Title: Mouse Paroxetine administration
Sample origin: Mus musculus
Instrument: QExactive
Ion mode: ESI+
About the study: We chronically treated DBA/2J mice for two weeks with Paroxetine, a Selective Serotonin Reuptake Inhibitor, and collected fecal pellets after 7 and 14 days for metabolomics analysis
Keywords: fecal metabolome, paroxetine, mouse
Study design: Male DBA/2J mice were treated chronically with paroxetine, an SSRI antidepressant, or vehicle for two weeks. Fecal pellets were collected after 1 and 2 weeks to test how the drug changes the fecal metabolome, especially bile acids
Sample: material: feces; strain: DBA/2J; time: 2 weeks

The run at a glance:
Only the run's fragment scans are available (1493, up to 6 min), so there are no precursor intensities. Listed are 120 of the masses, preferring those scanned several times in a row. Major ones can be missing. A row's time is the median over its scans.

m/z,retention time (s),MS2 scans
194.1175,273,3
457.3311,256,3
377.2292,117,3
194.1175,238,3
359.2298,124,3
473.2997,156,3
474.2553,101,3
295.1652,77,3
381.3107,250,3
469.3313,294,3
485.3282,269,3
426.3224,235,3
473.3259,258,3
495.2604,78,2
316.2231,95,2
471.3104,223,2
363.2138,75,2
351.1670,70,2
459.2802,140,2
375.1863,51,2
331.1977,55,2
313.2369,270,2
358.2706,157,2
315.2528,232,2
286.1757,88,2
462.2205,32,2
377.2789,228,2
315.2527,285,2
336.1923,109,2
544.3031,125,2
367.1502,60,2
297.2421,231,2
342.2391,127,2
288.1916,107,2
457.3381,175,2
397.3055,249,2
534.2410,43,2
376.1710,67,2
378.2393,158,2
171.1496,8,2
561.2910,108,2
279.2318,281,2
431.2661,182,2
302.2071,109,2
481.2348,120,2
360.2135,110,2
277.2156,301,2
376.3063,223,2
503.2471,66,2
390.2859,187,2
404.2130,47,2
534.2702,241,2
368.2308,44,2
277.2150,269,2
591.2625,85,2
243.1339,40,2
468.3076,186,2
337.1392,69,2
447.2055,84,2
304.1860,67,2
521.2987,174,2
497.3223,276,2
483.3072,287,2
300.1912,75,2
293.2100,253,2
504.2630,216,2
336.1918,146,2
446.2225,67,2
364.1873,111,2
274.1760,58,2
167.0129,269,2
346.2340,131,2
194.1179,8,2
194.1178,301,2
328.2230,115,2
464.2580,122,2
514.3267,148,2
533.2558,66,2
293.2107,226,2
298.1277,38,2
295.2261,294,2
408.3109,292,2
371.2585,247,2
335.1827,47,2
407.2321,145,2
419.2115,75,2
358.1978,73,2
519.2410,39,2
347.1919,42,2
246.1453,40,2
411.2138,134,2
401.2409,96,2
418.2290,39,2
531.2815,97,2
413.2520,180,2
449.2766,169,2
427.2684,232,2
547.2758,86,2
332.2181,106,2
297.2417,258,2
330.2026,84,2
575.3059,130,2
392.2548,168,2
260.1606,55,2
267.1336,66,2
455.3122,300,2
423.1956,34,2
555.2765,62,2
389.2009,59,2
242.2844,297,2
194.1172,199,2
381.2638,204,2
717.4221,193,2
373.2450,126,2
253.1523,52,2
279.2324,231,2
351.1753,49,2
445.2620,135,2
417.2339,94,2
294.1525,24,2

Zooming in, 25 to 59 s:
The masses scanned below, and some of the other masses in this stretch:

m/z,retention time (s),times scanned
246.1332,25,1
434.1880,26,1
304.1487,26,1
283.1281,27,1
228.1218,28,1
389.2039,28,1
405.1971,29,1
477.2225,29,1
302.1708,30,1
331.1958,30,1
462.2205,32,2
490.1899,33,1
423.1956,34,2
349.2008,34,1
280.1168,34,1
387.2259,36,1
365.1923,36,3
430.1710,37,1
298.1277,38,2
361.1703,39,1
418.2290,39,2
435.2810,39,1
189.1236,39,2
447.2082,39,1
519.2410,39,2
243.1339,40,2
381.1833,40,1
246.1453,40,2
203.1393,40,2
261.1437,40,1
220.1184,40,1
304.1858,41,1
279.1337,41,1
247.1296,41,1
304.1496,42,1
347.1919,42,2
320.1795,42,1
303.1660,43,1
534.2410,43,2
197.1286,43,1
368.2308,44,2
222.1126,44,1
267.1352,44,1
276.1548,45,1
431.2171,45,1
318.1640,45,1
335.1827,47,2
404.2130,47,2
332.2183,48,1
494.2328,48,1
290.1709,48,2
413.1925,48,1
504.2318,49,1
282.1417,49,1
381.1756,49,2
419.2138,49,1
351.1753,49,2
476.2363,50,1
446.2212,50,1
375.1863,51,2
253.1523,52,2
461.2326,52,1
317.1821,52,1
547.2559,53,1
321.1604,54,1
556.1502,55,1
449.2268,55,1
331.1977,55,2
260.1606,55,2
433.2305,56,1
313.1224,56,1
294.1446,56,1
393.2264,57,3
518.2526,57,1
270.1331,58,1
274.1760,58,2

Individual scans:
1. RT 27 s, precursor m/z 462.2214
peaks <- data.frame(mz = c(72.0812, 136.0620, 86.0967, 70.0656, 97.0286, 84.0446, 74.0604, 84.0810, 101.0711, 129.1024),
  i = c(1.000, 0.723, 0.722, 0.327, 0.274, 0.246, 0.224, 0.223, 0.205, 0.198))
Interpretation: Tentative composition C18H32N5O9+. Confidence 0.72.
Peak assignments: m/z 70.0656 C4H8N+ | m/z 72.0812 C4H10N+ | m/z 74.0604 C3H8NO+ | m/z 84.0446 C4H6NO+ | m/z 84.0810 C5H10N+ | m/z 86.0967 C5H12N+ | m/z 97.0286 C5H5O2+ | m/z 101.0711 C4H9N2O+ | m/z 129.1024 C6H13N2O+ | m/z 136.0620 C5H6N5+

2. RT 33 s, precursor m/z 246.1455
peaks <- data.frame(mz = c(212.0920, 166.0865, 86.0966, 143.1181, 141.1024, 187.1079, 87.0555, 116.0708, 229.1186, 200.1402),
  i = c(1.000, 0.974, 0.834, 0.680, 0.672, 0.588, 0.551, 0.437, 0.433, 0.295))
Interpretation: Ion formula C10H20N3O4+; adduct and structure open. Confidence 1.00. Class: Carboxylic acids and derivatives.
Peak assignments: m/z 86.0966 C5H12N+ (loss of C5H8N2O4) | m/z 87.0555 C3H7N2O+ (loss of C7H13NO3) | m/z 116.0708 C5H10NO2+ (loss of C5H10N2O2) | m/z 141.1024 C7H13N2O+ (loss of C3H7NO3) | m/z 143.1181 C7H15N2O+ (loss of C3H5NO3) | m/z 166.0865 C9H12NO2+ | m/z 187.1079 C8H15N2O3+ (loss of C2H5NO) | m/z 200.1402 C9H18N3O2+ (loss of CH2O2) | m/z 229.1186 C10H17N2O4+ (loss of NH3)

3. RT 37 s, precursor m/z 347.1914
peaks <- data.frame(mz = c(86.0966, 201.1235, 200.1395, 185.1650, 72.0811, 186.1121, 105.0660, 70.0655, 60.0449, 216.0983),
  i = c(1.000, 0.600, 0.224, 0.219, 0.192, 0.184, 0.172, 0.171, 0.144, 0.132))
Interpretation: Likely formula C14H26N4O6 ([M+H]+, ion C14H27N4O6+). Confidence 0.99.
Peak assignments: m/z 60.0449 C2H6NO+ | m/z 70.0655 C4H8N+ | m/z 72.0811 C4H10N+ | m/z 86.0966 C5H12N+ | m/z 105.0660 C3H9N2O2+ | m/z 185.1650 C10H21N2O+ (loss of C4H6N2O5) | m/z 186.1121 C9H16NO3+ (loss of C5H11N3O3) | m/z 200.1395 C9H18N3O2+ (loss of C5H9NO4) | m/z 201.1235 C9H17N2O3+ (loss of C5H10N2O3) | m/z 216.0983 C8H14N3O4+ (loss of C6H13NO2)

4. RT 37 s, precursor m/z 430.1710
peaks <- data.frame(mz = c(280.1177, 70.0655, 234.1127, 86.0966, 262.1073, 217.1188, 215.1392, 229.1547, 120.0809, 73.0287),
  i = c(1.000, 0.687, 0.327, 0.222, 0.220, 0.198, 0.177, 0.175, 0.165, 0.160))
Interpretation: Likely formula C19H27NO10 ([M+H]+, ion C19H28NO10+). Confidence 0.97.
Peak assignments: m/z 70.0655 C4H8N+ | m/z 73.0287 C3H5O2+ | m/z 86.0966 C5H12N+ | m/z 234.1127 C13H16NO3+ (loss of C6H12O7) | m/z 262.1073 C14H16NO4+ (loss of C5H12O6) | m/z 280.1177 C14H18NO5+ (loss of C5H10O5)

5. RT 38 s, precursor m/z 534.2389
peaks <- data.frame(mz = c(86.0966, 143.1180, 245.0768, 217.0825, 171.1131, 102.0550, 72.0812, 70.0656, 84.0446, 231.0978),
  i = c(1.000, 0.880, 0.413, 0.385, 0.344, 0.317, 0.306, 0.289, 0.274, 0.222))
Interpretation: Likely formula C21H35N5O11 ([M+H]+, ion C21H36N5O11+). Confidence 0.98. Class: Polypeptides.
Peak assignments: m/z 70.0656 C4H8N+ | m/z 72.0812 C4H10N+ | m/z 84.0446 C4H6NO+ | m/z 86.0966 C5H12N+ | m/z 102.0550 C4H8NO2+ | m/z 143.1180 C7H15N2O+ | m/z 171.1131 C8H15N2O2+ | m/z 217.0825 C8H13N2O5+ | m/z 231.0978 C9H15N2O5+ | m/z 245.0768 C9H13N2O6+

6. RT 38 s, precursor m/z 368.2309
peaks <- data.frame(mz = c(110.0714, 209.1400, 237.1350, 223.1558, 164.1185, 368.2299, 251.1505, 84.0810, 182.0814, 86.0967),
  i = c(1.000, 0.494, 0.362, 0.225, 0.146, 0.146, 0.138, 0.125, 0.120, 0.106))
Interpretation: Likely formula C17H29N5O4 ([M+H]+, ion C17H30N5O4+). Confidence 1.00.
Ranked candidates for C17H29N5O4 [M+H]+: CCC(C)C(NC(=O)C(NC(=O)C(N)Cc1cnc[nH]1)C(C)C)C(=O)O: 17% | CC(C)CC(NC(=O)C(NC(=O)C(N)Cc1cnc[nH]1)C(C)C)C(=O)O: 6% | something else: 77%
Peak assignments: m/z 84.0810 C5H10N+ | m/z 86.0967 C5H12N+ | m/z 110.0714 C5H8N3+ | m/z 164.1185 C9H14N3+ | m/z 182.0814 C9H12NO3+ (loss of C8H18N4O) | m/z 209.1400 C10H17N4O+ (loss of C7H13NO3) | m/z 223.1558 C11H19N4O+ (loss of C6H11NO3) | m/z 237.1350 C11H17N4O2+ (loss of C6H13NO2) | m/z 251.1505 C12H19N4O2+ (loss of C5H11NO2) | m/z 368.2299 C17H30N5O4+ (precursor)

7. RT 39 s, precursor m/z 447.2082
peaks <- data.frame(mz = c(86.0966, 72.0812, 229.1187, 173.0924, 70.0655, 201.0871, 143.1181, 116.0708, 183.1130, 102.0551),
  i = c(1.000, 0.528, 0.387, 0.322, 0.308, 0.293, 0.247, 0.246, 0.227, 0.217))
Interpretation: Likely formula C18H30N4O9 ([M+H]+, ion C18H31N4O9+). Confidence 0.91.
Peak assignments: m/z 70.0655 C4H8N+ | m/z 72.0812 C4H10N+ | m/z 86.0966 C5H12N+ | m/z 102.0551 C4H8NO2+ | m/z 116.0708 C5H10NO2+ | m/z 143.1181 C7H15N2O+ | m/z 173.0924 C7H13N2O3+ | m/z 183.1130 C9H15N2O2+ | m/z 201.0871 C8H13N2O4+ | m/z 229.1187 C10H17N2O4+

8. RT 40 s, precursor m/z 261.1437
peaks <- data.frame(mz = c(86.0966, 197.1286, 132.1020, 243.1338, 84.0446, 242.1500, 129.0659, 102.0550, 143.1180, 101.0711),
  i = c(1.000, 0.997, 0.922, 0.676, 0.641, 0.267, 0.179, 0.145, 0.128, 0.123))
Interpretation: Ion formula C11H21N2O5+; adduct and structure open. Confidence 1.00. Class: Carboxylic acids and derivatives.
Peak assignments: m/z 84.0446 C4H6NO+ (loss of C7H15NO4) | m/z 86.0966 C5H12N+ (loss of C6H9NO5) | m/z 101.0711 C4H9N2O+ (loss of C7H12O4) | m/z 102.0550 C4H8NO2+ (loss of C7H13NO3) | m/z 129.0659 C5H9N2O2+ (loss of C6H12O3) | m/z 132.1020 C6H14NO2+ (loss of C5H7NO3) | m/z 143.1180 C7H15N2O+ (loss of C4H6O4) | m/z 197.1286 C10H17N2O2+ (loss of CH2O2 + H2O) | m/z 243.1338 C11H19N2O4+ (loss of H2O)

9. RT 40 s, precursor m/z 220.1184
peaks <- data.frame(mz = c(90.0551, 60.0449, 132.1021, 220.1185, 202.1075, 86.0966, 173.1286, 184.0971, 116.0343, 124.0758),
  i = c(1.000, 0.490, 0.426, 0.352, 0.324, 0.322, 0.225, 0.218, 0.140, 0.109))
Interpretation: [M+H]+ of C9H17NO5. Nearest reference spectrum pantothenic acid, CC(C)(CO)C(O)C(=O)NCCC(=O)O; the fit is partial, so an isomer is as likely.
Peak assignments: m/z 86.0966 C5H12N+ (loss of C4H6O5) | m/z 90.0551 C3H8NO2+ (loss of C6H10O3) | m/z 116.0343 C4H6NO3+ (loss of C5H12O2) | m/z 124.0758 C7H10NO+ | m/z 184.0971 C9H14NO3+ (loss of 2 H2O) | m/z 202.1075 C9H16NO4+ (loss of H2O) | m/z 220.1185 C9H18NO5+ (precursor)

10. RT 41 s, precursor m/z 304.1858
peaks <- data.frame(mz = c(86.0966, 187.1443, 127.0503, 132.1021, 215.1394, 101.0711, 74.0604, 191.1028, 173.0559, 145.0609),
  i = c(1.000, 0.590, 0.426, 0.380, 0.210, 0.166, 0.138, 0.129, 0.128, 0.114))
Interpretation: Likely formula C13H25N3O5 ([M+H]+, ion C13H26N3O5+). Confidence 1.00. Class: Polypeptides.
Peak assignments: m/z 74.0604 C3H8NO+ | m/z 86.0966 C5H12N+ | m/z 101.0711 C4H9N2O+ | m/z 127.0503 C5H7N2O2+ (loss of C8H19NO3) | m/z 132.1021 C6H14NO2+ (loss of C7H12N2O3) | m/z 145.0609 C5H9N2O3+ (loss of C8H17NO2) | m/z 173.0559 C6H9N2O4+ (loss of C7H17NO) | m/z 187.1443 C9H19N2O2+ (loss of C4H7NO3) | m/z 191.1028 C7H15N2O4+ (loss of C6H11NO) | m/z 215.1394 C10H19N2O3+ (loss of C3H7NO2)

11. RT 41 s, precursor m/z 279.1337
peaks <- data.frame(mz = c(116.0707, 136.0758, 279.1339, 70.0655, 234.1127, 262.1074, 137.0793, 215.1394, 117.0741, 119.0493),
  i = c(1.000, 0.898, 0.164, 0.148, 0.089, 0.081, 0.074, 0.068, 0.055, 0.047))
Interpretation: Neutral formula C14H18N2O4 ([M+H]+); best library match tyrosyl-proline, SMILES C1CCN(C(=O)C(N)Cc2ccc(O)cc2)C1C(=O)O. Compound class: Organic acids and derivatives > Carboxylic acids and derivatives.
Peak assignments: m/z 70.0655 C4H8N+ pyrrolinium (proline/pyrrolidine immonium) | m/z 116.0707 C5H10NO2+ from *N1CCCC1C(=O)O | m/z 119.0493 C8H7O+ (loss of C6H12N2O3) | m/z 136.0758 C8H10NO+ tyrosine immonium | m/z 234.1127 C13H16NO3+ (loss of CH3NO) | m/z 262.1074 C14H16NO4+ (loss of NH3) | m/z 279.1339 C14H19N2O4+ (precursor)

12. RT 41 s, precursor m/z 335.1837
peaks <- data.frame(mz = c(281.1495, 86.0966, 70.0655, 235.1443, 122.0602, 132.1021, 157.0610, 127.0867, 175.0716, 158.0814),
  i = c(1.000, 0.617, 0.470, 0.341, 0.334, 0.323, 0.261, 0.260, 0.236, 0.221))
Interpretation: Tentative composition C14H27N2O7+. Confidence 0.72.
Peak assignments: m/z 70.0655 C4H8N+ | m/z 86.0966 C5H12N+ | m/z 122.0602 C7H8NO+ | m/z 127.0867 C6H11N2O+ | m/z 132.1021 C6H14NO2+ | m/z 157.0610 C6H9N2O3+ (loss of C8H18O4) | m/z 158.0814 C7H12NO3+ (loss of C7H15NO4) | m/z 175.0716 C6H11N2O4+ (loss of C8H16O3) | m/z 235.1443 C13H19N2O2+ | m/z 281.1495 C14H21N2O4+ (loss of 3 H2O)

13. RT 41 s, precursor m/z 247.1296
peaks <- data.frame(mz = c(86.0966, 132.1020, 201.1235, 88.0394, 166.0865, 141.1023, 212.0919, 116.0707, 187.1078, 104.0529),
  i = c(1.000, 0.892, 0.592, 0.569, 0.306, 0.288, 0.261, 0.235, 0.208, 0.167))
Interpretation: Level 2: aspartylleucine | C10H18N2O5 | [M+H]+ | CC(C)CC(NC(=O)C(N)CC(=O)O)C(=O)O A positional isomer or stereoisomer could give the same spectrum. Class: Carboxylic acids and derivatives.
Peak assignments: m/z 86.0966 C5H12N+ (loss of C5H7NO5) | m/z 88.0394 C3H6NO2+ (loss of C7H13NO3) | m/z 116.0707 C5H10NO2+ (loss of C5H9NO3) | m/z 132.1020 C6H14NO2+ (loss of C4H5NO3) | m/z 141.1023 C7H13N2O+ (loss of C3H6O4) | m/z 166.0865 C9H12NO2+ | m/z 187.1078 C8H15N2O3+ (loss of C2H4O2) | m/z 201.1235 C9H17N2O3+ (loss of CH2O2) | m/z 212.0919 C10H14NO4+ (loss of H2O + NH3)

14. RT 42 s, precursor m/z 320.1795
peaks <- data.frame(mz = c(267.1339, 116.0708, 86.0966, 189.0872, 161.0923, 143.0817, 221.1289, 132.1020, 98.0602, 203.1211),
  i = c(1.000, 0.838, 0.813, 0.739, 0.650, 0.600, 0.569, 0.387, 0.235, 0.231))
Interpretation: Likely formula C13H25N3O6 ([M+H]+, ion C13H26N3O6+). Confidence 0.98. Class: Carboxylic acids and derivatives.
Ranked candidates for C13H25N3O6 [M+H]+: Ser-Thr-Ile, CCC(C)C(NC(=O)C(NC(=O)C(N)CO)C(C)O)C(=O)O: 8% | Ser-Thr-Leu, CC(C)CC(NC(=O)C(NC(=O)C(N)CO)C(C)O)C(=O)O: 6% | something else: 86%
Peak assignments: m/z 86.0966 C5H12N+ | m/z 98.0602 C5H8NO+ | m/z 116.0708 C5H10NO2+ | m/z 132.1020 C6H14NO2+ (loss of C7H12N2O4) | m/z 143.0817 C6H11N2O2+ (loss of C7H15NO4) | m/z 161.0923 C6H13N2O3+ (loss of C7H13NO3) | m/z 189.0872 C7H13N2O4+ (loss of C6H13NO2) | m/z 221.1289 C12H17N2O2+ | m/z 267.1339 C13H19N2O4+ (loss of 2 H2O + NH3)

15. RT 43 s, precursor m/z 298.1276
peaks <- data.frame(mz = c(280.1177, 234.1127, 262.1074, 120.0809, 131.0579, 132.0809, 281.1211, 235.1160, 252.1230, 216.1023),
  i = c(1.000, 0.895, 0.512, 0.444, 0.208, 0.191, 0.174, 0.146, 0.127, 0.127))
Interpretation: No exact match. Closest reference: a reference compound, O=CC(NC(Cc1ccccc1)C(=O)O)C(O)C(O)C(O)CO ([M+H]+ 328.1391), shifted by -30.0106 (-CH2O). So [M+H]+ of C14H19NO6. The link is tentative.
Peak assignments: m/z 132.0809 C9H10N+ (loss of C5H10O6) | m/z 216.1023 C13H14NO2+ | m/z 234.1127 C13H16NO3+ (loss of CH2O2 + H2O) | m/z 252.1230 C13H18NO4+ (loss of CH2O2) | m/z 262.1074 C14H16NO4+ (loss of 2 H2O) | m/z 280.1177 C14H18NO5+ (loss of H2O)

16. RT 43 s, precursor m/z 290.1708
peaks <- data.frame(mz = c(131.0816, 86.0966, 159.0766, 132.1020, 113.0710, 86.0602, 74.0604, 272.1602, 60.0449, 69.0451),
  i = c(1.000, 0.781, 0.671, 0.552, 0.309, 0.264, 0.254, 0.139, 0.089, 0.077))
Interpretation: Likely formula C12H23N3O5 ([M+H]+, ion C12H24N3O5+). Confidence 0.99. Class: Carboxylic acids and derivatives.
Ranked candidates for C12H23N3O5 [M+H]+: Gly-Thr-Leu, CC(C)CC(NC(=O)C(NC(=O)CN)C(C)O)C(=O)O: 12% | Ser-Ala-Leu, CC(C)CC(NC(=O)C(C)NC(=O)C(N)CO)C(=O)O: 3% | something else: 85%
Peak assignments: m/z 60.0449 C2H6NO+ | m/z 69.0451 C3H5N2+ | m/z 74.0604 C3H8NO+ | m/z 86.0602 C4H8NO+ | m/z 86.0966 C5H12N+ | m/z 113.0710 C5H9N2O+ (loss of C7H15NO4) | m/z 131.0816 C5H11N2O2+ (loss of C7H13NO3) | m/z 132.1020 C6H14NO2+ (loss of C6H10N2O3) | m/z 159.0766 C6H11N2O3+ (loss of C6H13NO2) | m/z 272.1602 C12H22N3O4+ (loss of H2O)

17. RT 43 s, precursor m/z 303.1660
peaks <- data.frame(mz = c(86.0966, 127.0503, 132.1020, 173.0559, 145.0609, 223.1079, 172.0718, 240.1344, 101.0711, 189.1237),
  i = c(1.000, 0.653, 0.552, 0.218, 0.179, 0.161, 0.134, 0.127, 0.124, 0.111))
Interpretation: Likely formula C12H22N4O5 ([M+H]+, ion C12H23N4O5+). Confidence 1.00.
Peak assignments: m/z 86.0966 C5H12N+ | m/z 101.0711 C4H9N2O+ | m/z 127.0503 C5H7N2O2+ (loss of C7H16N2O3) | m/z 132.1020 C6H14NO2+ (loss of C6H9N3O3) | m/z 145.0609 C5H9N2O3+ (loss of C7H14N2O2) | m/z 172.0718 C6H10N3O3+ (loss of C6H13NO2) | m/z 173.0559 C6H9N2O4+ (loss of C6H14N2O) | m/z 189.1237 C8H17N2O3+ (loss of C4H6N2O2) | m/z 223.1079 C11H15N2O3+ | m/z 240.1344 C11H18N3O3+ (loss of CH5NO2)

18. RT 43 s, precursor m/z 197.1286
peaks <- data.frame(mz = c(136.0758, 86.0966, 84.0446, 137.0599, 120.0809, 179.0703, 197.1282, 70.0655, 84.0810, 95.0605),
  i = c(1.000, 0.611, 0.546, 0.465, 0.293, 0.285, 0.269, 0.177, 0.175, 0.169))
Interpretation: Ion formula C10H17N2O2+; adduct and structure open. Confidence 1.00.
Peak assignments: m/z 70.0655 C4H8N+ (loss of C6H9NO2) | m/z 84.0446 C4H6NO+ (loss of C6H11NO) | m/z 84.0810 C5H10N+ (loss of C5H7NO2) | m/z 86.0966 C5H12N+ (loss of C5H5NO2) | m/z 95.0605 C5H7N2+ (loss of C5H10O2) | m/z 136.0758 C8H10NO+ (loss of C2H7NO) | m/z 137.0599 C8H9O2+ (loss of C2H8N2) | m/z 197.1282 C10H17N2O2+ (precursor)

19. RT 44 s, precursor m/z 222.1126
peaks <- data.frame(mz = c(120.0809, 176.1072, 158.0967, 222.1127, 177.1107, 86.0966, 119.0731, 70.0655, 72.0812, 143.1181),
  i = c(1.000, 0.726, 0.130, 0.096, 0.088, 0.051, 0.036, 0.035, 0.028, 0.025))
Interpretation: Likely formula C12H15NO3 ([M+H]+, ion C12H16NO3+). Confidence 0.98.
Ranked candidates for C12H15NO3 [M+H]+: 3-phenyl-2-(propanoylamino)propanoic acid, CCC(=O)NC(Cc1ccccc1)C(=O)O: 8% | 2-(2-oxopropylamino)-3-phenylpropanoic acid, CC(=O)CNC(Cc1ccccc1)C(=O)O: 4% | something else: 88%
Peak assignments: m/z 86.0966 C5H12N+ (loss of C7H4O3) | m/z 158.0967 C11H12N+ (loss of CH2O2 + H2O) | m/z 176.1072 C11H14NO+ (loss of CH2O2) | m/z 222.1127 C12H16NO3+ (precursor)

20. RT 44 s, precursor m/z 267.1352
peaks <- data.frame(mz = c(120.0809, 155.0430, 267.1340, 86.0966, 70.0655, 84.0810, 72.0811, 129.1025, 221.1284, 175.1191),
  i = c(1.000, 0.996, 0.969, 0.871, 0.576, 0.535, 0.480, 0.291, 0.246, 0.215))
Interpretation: Tentative composition C13H19N2O4+. Confidence 0.53.
Peak assignments: m/z 70.0655 C4H8N+ (loss of C9H11NO4) | m/z 72.0811 C4H10N+ (loss of C9H9NO4) | m/z 84.0810 C5H10N+ (loss of C8H9NO4) | m/z 86.0966 C5H12N+ (loss of C8H7NO4) | m/z 129.1025 C6H13N2O+ (loss of C7H6O3) | m/z 221.1284 C12H17N2O2+ (loss of CH2O2) | m/z 267.1340 C13H19N2O4+ (precursor)

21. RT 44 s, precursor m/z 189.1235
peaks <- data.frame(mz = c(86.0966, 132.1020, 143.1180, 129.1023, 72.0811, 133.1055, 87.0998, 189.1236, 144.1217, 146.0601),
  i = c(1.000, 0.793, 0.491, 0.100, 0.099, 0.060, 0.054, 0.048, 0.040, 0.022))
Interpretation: Ion formula C8H17N2O3+; adduct and structure open. Confidence 1.00. Class: Carboxylic acids and derivatives.
Peak assignments: m/z 72.0811 C4H10N+ (loss of C4H7NO3) | m/z 86.0966 C5H12N+ (loss of C3H5NO3) | m/z 129.1023 C6H13N2O+ (loss of C2H4O2) | m/z 132.1020 C6H14NO2+ (loss of C2H3NO) | m/z 143.1180 C7H15N2O+ (loss of CH2O2) | m/z 189.1236 C8H17N2O3+ (precursor)

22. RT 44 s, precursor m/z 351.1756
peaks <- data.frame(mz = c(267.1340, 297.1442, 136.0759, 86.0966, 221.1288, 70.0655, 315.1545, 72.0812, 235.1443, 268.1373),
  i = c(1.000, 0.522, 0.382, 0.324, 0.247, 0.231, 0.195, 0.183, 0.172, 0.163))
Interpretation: Likely formula C14H26N2O8 ([M+H]+, ion C14H27N2O8+). Confidence 0.88.
Ranked candidates for C14H26N2O8 [M+H]+: CC(C)CC(NC(=O)CNCC(=O)C(O)C(O)C(O)CO)C(=O)O (in silico): 10% | CCC(C)C(NC(=O)CNCC(=O)C(O)C(O)C(O)CO)C(=O)O (in silico): 3% | something else: 87%
Peak assignments: m/z 70.0655 C4H8N+ | m/z 72.0812 C4H10N+ | m/z 86.0966 C5H12N+ | m/z 136.0759 C8H10NO+ | m/z 221.1288 C12H17N2O2+ | m/z 235.1443 C13H19N2O2+ | m/z 267.1340 C13H19N2O4+ | m/z 297.1442 C14H21N2O5+ (loss of 3 H2O) | m/z 315.1545 C14H23N2O6+ (loss of 2 H2O)

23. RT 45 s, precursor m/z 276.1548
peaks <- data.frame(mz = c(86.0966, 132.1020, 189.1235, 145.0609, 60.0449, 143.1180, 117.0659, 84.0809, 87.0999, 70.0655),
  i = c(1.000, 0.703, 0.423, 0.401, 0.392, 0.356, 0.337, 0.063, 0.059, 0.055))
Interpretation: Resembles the [M+H]+ spectrum of Gly-Ile (CCC(C)C(NC(=O)CN)C(=O)O, m/z 189.1234); the precursor differs by +C3H5NO2. So [M+H]+ of C11H21N3O5. The scaffold is a hypothesis.
Peak assignments: m/z 60.0449 C2H6NO+ | m/z 70.0655 C4H8N+ | m/z 84.0809 C5H10N+ (loss of C6H12N2O5) | m/z 86.0966 C5H12N+ (loss of C6H10N2O5) | m/z 132.1020 C6H14NO2+ (loss of C5H8N2O3) | m/z 143.1180 C7H15N2O+ (loss of C4H7NO4) | m/z 189.1235 C8H17N2O3+ (loss of C3H5NO2)

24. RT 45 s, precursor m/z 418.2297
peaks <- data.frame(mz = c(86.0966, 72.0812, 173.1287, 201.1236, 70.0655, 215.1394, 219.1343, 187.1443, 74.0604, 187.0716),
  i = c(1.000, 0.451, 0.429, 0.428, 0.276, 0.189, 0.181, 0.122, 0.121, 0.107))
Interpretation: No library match. No confident formula. Low-mass fragments fit 86.0966 C5H12N+, 74.0604 C3H8NO+, 72.0812 C4H10N+, 70.0655 C4H8N+. Often a marker: 86.0966 (leucine or isoleucine immonium), 70.0655 (proline immonium); isomers are possible.

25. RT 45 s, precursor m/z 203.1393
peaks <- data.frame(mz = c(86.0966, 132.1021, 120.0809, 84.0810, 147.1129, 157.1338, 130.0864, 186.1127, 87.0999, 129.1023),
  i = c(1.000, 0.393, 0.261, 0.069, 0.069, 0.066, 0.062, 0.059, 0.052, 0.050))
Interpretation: Ion formula C9H19N2O3+; adduct and structure open. Confidence 1.00. Class: Carboxylic acids and derivatives.
Peak assignments: m/z 84.0810 C5H10N+ (loss of C4H9NO3) | m/z 86.0966 C5H12N+ (loss of C4H7NO3) | m/z 129.1023 C6H13N2O+ (loss of C3H6O2) | m/z 130.0864 C6H12NO2+ (loss of C3H7NO) | m/z 132.1021 C6H14NO2+ (loss of C3H5NO) | m/z 147.1129 C6H15N2O2+ (loss of C3H4O) | m/z 157.1338 C8H17N2O+ (loss of CH2O2) | m/z 186.1127 C9H16NO3+ (loss of NH3)

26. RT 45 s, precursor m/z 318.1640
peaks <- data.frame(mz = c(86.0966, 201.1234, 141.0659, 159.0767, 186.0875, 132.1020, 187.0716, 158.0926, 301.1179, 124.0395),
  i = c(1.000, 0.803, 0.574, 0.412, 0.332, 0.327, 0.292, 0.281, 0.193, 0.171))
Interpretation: Likely formula C13H23N3O6 ([M+H]+, ion C13H24N3O6+). Confidence 0.94.
Ranked candidates for C13H23N3O6 [M+H]+: Glu-Gly-Ile, CCC(C)C(NC(=O)CNC(=O)C(N)CCC(=O)O)C(=O)O: 9% | Glu-Gly-Leu, CC(C)CC(NC(=O)CNC(=O)C(N)CCC(=O)O)C(=O)O: 4% | Gly-Glu-Ile, CCC(C)C(NC(=O)C(CCC(=O)O)NC(=O)CN)C(=O)O: 4% | Gly-Glu-Leu, CC(C)CC(NC(=O)C(CCC(=O)O)NC(=O)CN)C(=O)O: 3% | something else: 80%
Peak assignments: m/z 86.0966 C5H12N+ | m/z 124.0395 C6H6NO2+ (loss of C7H18N2O4) | m/z 132.1020 C6H14NO2+ (loss of C7H10N2O4) | m/z 141.0659 C6H9N2O2+ (loss of C7H15NO4) | m/z 158.0926 C6H12N3O2+ (loss of C7H12O4) | m/z 159.0767 C6H11N2O3+ (loss of C7H13NO3) | m/z 186.0875 C7H12N3O3+ (loss of C6H12O3) | m/z 187.0716 C7H11N2O4+ (loss of C6H13NO2) | m/z 201.1234 C9H17N2O3+ (loss of C4H7NO3)

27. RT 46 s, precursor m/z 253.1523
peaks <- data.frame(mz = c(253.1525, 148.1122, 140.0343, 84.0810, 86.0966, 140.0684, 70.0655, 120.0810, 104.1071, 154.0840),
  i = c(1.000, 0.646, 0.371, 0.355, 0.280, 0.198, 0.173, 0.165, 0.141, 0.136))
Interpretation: Likely formula C11H22N2O3 ([M+Na]+, ion C11H22N2NaO3+). Confidence 0.93. Class: Carboxylic acids and derivatives.
Peak assignments: m/z 70.0655 C4H8N+ (loss of C7H14NNaO3) | m/z 84.0810 C5H10N+ (loss of C6H12NNaO3) | m/z 86.0966 C5H12N+ (loss of C6H10NNaO3) | m/z 104.1071 C5H14NO+ (loss of C6H8NNaO2) | m/z 140.0684 C5H11NNaO2+ (loss of C6H11NO) | m/z 148.1122 C10H14N+ | m/z 154.0840 C6H13NNaO2+ (loss of C5H9NO) | m/z 253.1525 C11H22N2NaO3+ (precursor)

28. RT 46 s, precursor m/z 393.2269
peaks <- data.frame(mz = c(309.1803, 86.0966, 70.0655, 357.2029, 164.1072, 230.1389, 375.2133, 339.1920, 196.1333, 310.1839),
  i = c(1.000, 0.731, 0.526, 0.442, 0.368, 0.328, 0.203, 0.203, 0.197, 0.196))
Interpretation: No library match. No confident formula. Low-mass fragments fit 86.0966 C5H12N+, 70.0655 C4H8N+. Often a marker: 86.0966 (leucine or isoleucine immonium), 70.0655 (proline immonium); isomers are possible.

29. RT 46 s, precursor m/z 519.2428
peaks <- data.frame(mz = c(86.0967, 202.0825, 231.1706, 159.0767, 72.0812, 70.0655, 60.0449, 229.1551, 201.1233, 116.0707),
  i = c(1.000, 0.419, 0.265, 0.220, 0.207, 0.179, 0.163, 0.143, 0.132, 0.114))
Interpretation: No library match. No confident formula. Low-mass fragments fit 159.0767 C6H11N2O3+, 116.0707 C5H10NO2+, 86.0967 C5H12N+, 72.0812 C4H10N+, 70.0655 C4H8N+, 60.0449 C2H6NO+. Often a marker: 86.0967 (leucine or isoleucine immonium), 70.0655 (proline immonium); isomers are possible.

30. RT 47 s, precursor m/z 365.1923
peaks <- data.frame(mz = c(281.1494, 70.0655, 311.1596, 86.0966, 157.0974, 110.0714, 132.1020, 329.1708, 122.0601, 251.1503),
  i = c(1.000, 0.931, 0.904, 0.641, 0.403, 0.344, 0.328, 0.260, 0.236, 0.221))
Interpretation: Likely formula C15H28N2O8 ([M+H]+, ion C15H29N2O8+). Confidence 0.76.
Peak assignments: m/z 70.0655 C4H8N+ | m/z 86.0966 C5H12N+ | m/z 122.0601 C7H8NO+ | m/z 132.1020 C6H14NO2+ | m/z 157.0974 C7H13N2O2+ | m/z 251.1503 C11H23O6+ (loss of C4H6N2O2) | m/z 281.1494 C14H21N2O4+ | m/z 311.1596 C15H23N2O5+ (loss of 3 H2O) | m/z 329.1708 C15H25N2O6+ (loss of 2 H2O)

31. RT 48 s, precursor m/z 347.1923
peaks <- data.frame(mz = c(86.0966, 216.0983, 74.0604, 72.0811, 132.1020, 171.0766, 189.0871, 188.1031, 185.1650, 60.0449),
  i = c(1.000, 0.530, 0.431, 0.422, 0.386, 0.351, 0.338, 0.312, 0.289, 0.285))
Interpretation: [M+H]+ of C14H26N4O6; a weak lead is Ser-Gln-Ile, CCC(C)C(NC(=O)C(CCC(N)=O)NC(=O)C(N)CO)C(=O)O or something close to it. Confidence 0.51.
Ranked candidates for C14H26N4O6 [M+H]+: Ser-Gln-Ile, CCC(C)C(NC(=O)C(CCC(N)=O)NC(=O)C(N)CO)C(=O)O: 12% | Gln-Ser-Ile, CCC(C)C(NC(=O)C(CO)NC(=O)C(N)CCC(N)=O)C(=O)O: 5% | Ser-Gln-Leu, CC(C)CC(NC(=O)C(CCC(N)=O)NC(=O)C(N)CO)C(=O)O: 4% | Gln-Ser-Leu, CC(C)CC(NC(=O)C(CO)NC(=O)C(N)CCC(N)=O)C(=O)O: 3% | something else: 76%
Peak assignments: m/z 60.0449 C2H6NO+ | m/z 72.0811 C4H10N+ | m/z 74.0604 C3H8NO+ | m/z 86.0966 C5H12N+ | m/z 132.1020 C6H14NO2+ | m/z 171.0766 C7H11N2O3+ (loss of C7H16N2O3) | m/z 185.1650 C10H21N2O+ (loss of C4H6N2O5) | m/z 188.1031 C7H14N3O3+ (loss of C7H13NO3) | m/z 189.0871 C7H13N2O4+ (loss of C7H14N2O2) | m/z 216.0983 C8H14N3O4+ (loss of C6H13NO2)

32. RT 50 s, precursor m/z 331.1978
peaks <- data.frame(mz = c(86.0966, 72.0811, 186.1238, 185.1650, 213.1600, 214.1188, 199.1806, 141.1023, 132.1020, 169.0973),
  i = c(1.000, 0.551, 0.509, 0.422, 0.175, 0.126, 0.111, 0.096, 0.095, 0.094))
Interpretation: [M+H]+ of C14H26N4O5; a weak lead is Asn-Val-Val, CC(C)C(NC(=O)C(NC(=O)C(N)CC(N)=O)C(C)C)C(=O)O or something close to it. Confidence 0.52. Class: Polypeptides.
Ranked candidates for C14H26N4O5 [M+H]+: Asn-Val-Val, CC(C)C(NC(=O)C(NC(=O)C(N)CC(N)=O)C(C)C)C(=O)O: 37% | something else: 63%
Peak assignments: m/z 72.0811 C4H10N+ | m/z 86.0966 C5H12N+ | m/z 132.1020 C6H14NO2+ (loss of C8H13N3O3) | m/z 141.1023 C7H13N2O+ (loss of C7H14N2O4) | m/z 169.0973 C8H13N2O2+ (loss of C6H14N2O3) | m/z 185.1650 C10H21N2O+ (loss of C4H6N2O4) | m/z 186.1238 C8H16N3O2+ (loss of C6H11NO3) | m/z 199.1806 C11H23N2O+ (loss of C3H4N2O4) | m/z 213.1600 C11H21N2O2+ (loss of C3H6N2O3) | m/z 214.1188 C9H16N3O3+ (loss of C5H11NO2)

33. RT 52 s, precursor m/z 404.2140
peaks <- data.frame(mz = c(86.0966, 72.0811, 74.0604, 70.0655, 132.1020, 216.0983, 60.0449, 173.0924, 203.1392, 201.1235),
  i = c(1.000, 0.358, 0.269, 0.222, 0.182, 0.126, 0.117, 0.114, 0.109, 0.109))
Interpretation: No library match. No confident formula. Low-mass fragments fit 86.0966 C5H12N+, 74.0604 C3H8NO+, 72.0811 C4H10N+, 70.0655 C4H8N+, 60.0449 C2H6NO+. Often a marker: 86.0966 (leucine or isoleucine immonium), 70.0655 (proline immonium); isomers are possible.

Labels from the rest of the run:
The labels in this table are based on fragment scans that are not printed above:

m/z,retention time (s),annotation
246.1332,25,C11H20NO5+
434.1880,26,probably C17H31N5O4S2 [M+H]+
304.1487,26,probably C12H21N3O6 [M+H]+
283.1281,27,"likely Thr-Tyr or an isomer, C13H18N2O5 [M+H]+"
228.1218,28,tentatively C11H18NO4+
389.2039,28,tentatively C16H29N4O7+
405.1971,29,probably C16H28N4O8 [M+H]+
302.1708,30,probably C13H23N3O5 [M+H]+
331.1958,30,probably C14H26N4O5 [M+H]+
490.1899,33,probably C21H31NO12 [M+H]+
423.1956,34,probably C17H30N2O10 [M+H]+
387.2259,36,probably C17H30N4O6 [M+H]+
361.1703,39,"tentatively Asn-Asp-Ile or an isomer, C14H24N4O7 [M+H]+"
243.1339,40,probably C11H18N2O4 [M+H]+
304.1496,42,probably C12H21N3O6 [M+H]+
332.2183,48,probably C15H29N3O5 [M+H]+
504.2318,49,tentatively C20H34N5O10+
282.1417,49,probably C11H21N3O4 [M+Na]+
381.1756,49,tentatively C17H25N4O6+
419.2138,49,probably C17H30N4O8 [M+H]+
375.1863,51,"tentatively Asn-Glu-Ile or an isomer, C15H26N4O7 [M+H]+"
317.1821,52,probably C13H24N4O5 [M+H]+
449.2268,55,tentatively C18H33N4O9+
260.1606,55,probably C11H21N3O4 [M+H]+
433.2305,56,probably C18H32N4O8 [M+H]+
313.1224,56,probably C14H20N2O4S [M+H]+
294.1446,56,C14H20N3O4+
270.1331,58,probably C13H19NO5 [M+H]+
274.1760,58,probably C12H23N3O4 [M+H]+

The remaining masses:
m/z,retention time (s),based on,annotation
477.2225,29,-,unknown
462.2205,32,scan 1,tentatively C18H32N5O9+
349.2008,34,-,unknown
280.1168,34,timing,probably [M+H-H2O]+ of the molecule that gives 298.1277 (C14H19NO6)
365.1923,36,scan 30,probably C15H28N2O8 [M+H]+
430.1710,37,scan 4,probably C19H27NO10 [M+H]+
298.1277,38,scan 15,probably C14H19NO6 [M+H]+
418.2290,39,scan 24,unknown
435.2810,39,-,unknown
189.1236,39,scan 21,C8H17N2O3+
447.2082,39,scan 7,probably C18H30N4O9 [M+H]+
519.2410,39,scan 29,unknown
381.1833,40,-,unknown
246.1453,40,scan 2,C10H20N3O4+
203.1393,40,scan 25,C9H19N2O3+
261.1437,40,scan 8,C11H21N2O5+
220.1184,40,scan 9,"tentatively pantothenic acid or an isomer, C9H17NO5 [M+H]+"
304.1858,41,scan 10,probably C13H25N3O5 [M+H]+
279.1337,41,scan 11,"putatively tyrosyl-proline, C14H18N2O4 [M+H]+"
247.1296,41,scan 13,"putatively aspartylleucine or an isomer, C10H18N2O5 [M+H]+"
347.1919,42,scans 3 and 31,"tentatively Ser-Gln-Ile or an isomer, C14H26N4O6 [M+H]+"
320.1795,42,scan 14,probably C13H25N3O6 [M+H]+
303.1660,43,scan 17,probably C12H22N4O5 [M+H]+
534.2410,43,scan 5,probably C21H35N5O11 [M+H]+
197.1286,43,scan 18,C10H17N2O2+
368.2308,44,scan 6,probably C17H29N5O4 [M+H]+
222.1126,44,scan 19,probably C12H15NO3 [M+H]+
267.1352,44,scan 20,tentatively C13H19N2O4+
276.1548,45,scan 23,probably C11H21N3O5 [M+H]+
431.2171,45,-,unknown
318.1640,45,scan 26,probably C13H23N3O6 [M+H]+
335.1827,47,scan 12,tentatively C14H27N2O7+
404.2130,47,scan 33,unknown
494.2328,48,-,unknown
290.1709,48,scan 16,probably C12H23N3O5 [M+H]+
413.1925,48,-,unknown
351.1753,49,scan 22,probably C14H26N2O8 [M+H]+
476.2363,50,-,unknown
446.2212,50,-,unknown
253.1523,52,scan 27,probably C11H22N2O3 [M+Na]+
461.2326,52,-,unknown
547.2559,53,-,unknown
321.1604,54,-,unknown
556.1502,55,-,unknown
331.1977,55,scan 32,"tentatively Asn-Val-Val or an isomer, C14H26N4O5 [M+H]+"
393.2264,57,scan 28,unknown
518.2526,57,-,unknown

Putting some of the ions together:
- At 38 s, 2 masses probably come from one molecule, C14H19NO6: 298.1277 [M+H]+ and 280.1168 [M+H-H2O]+.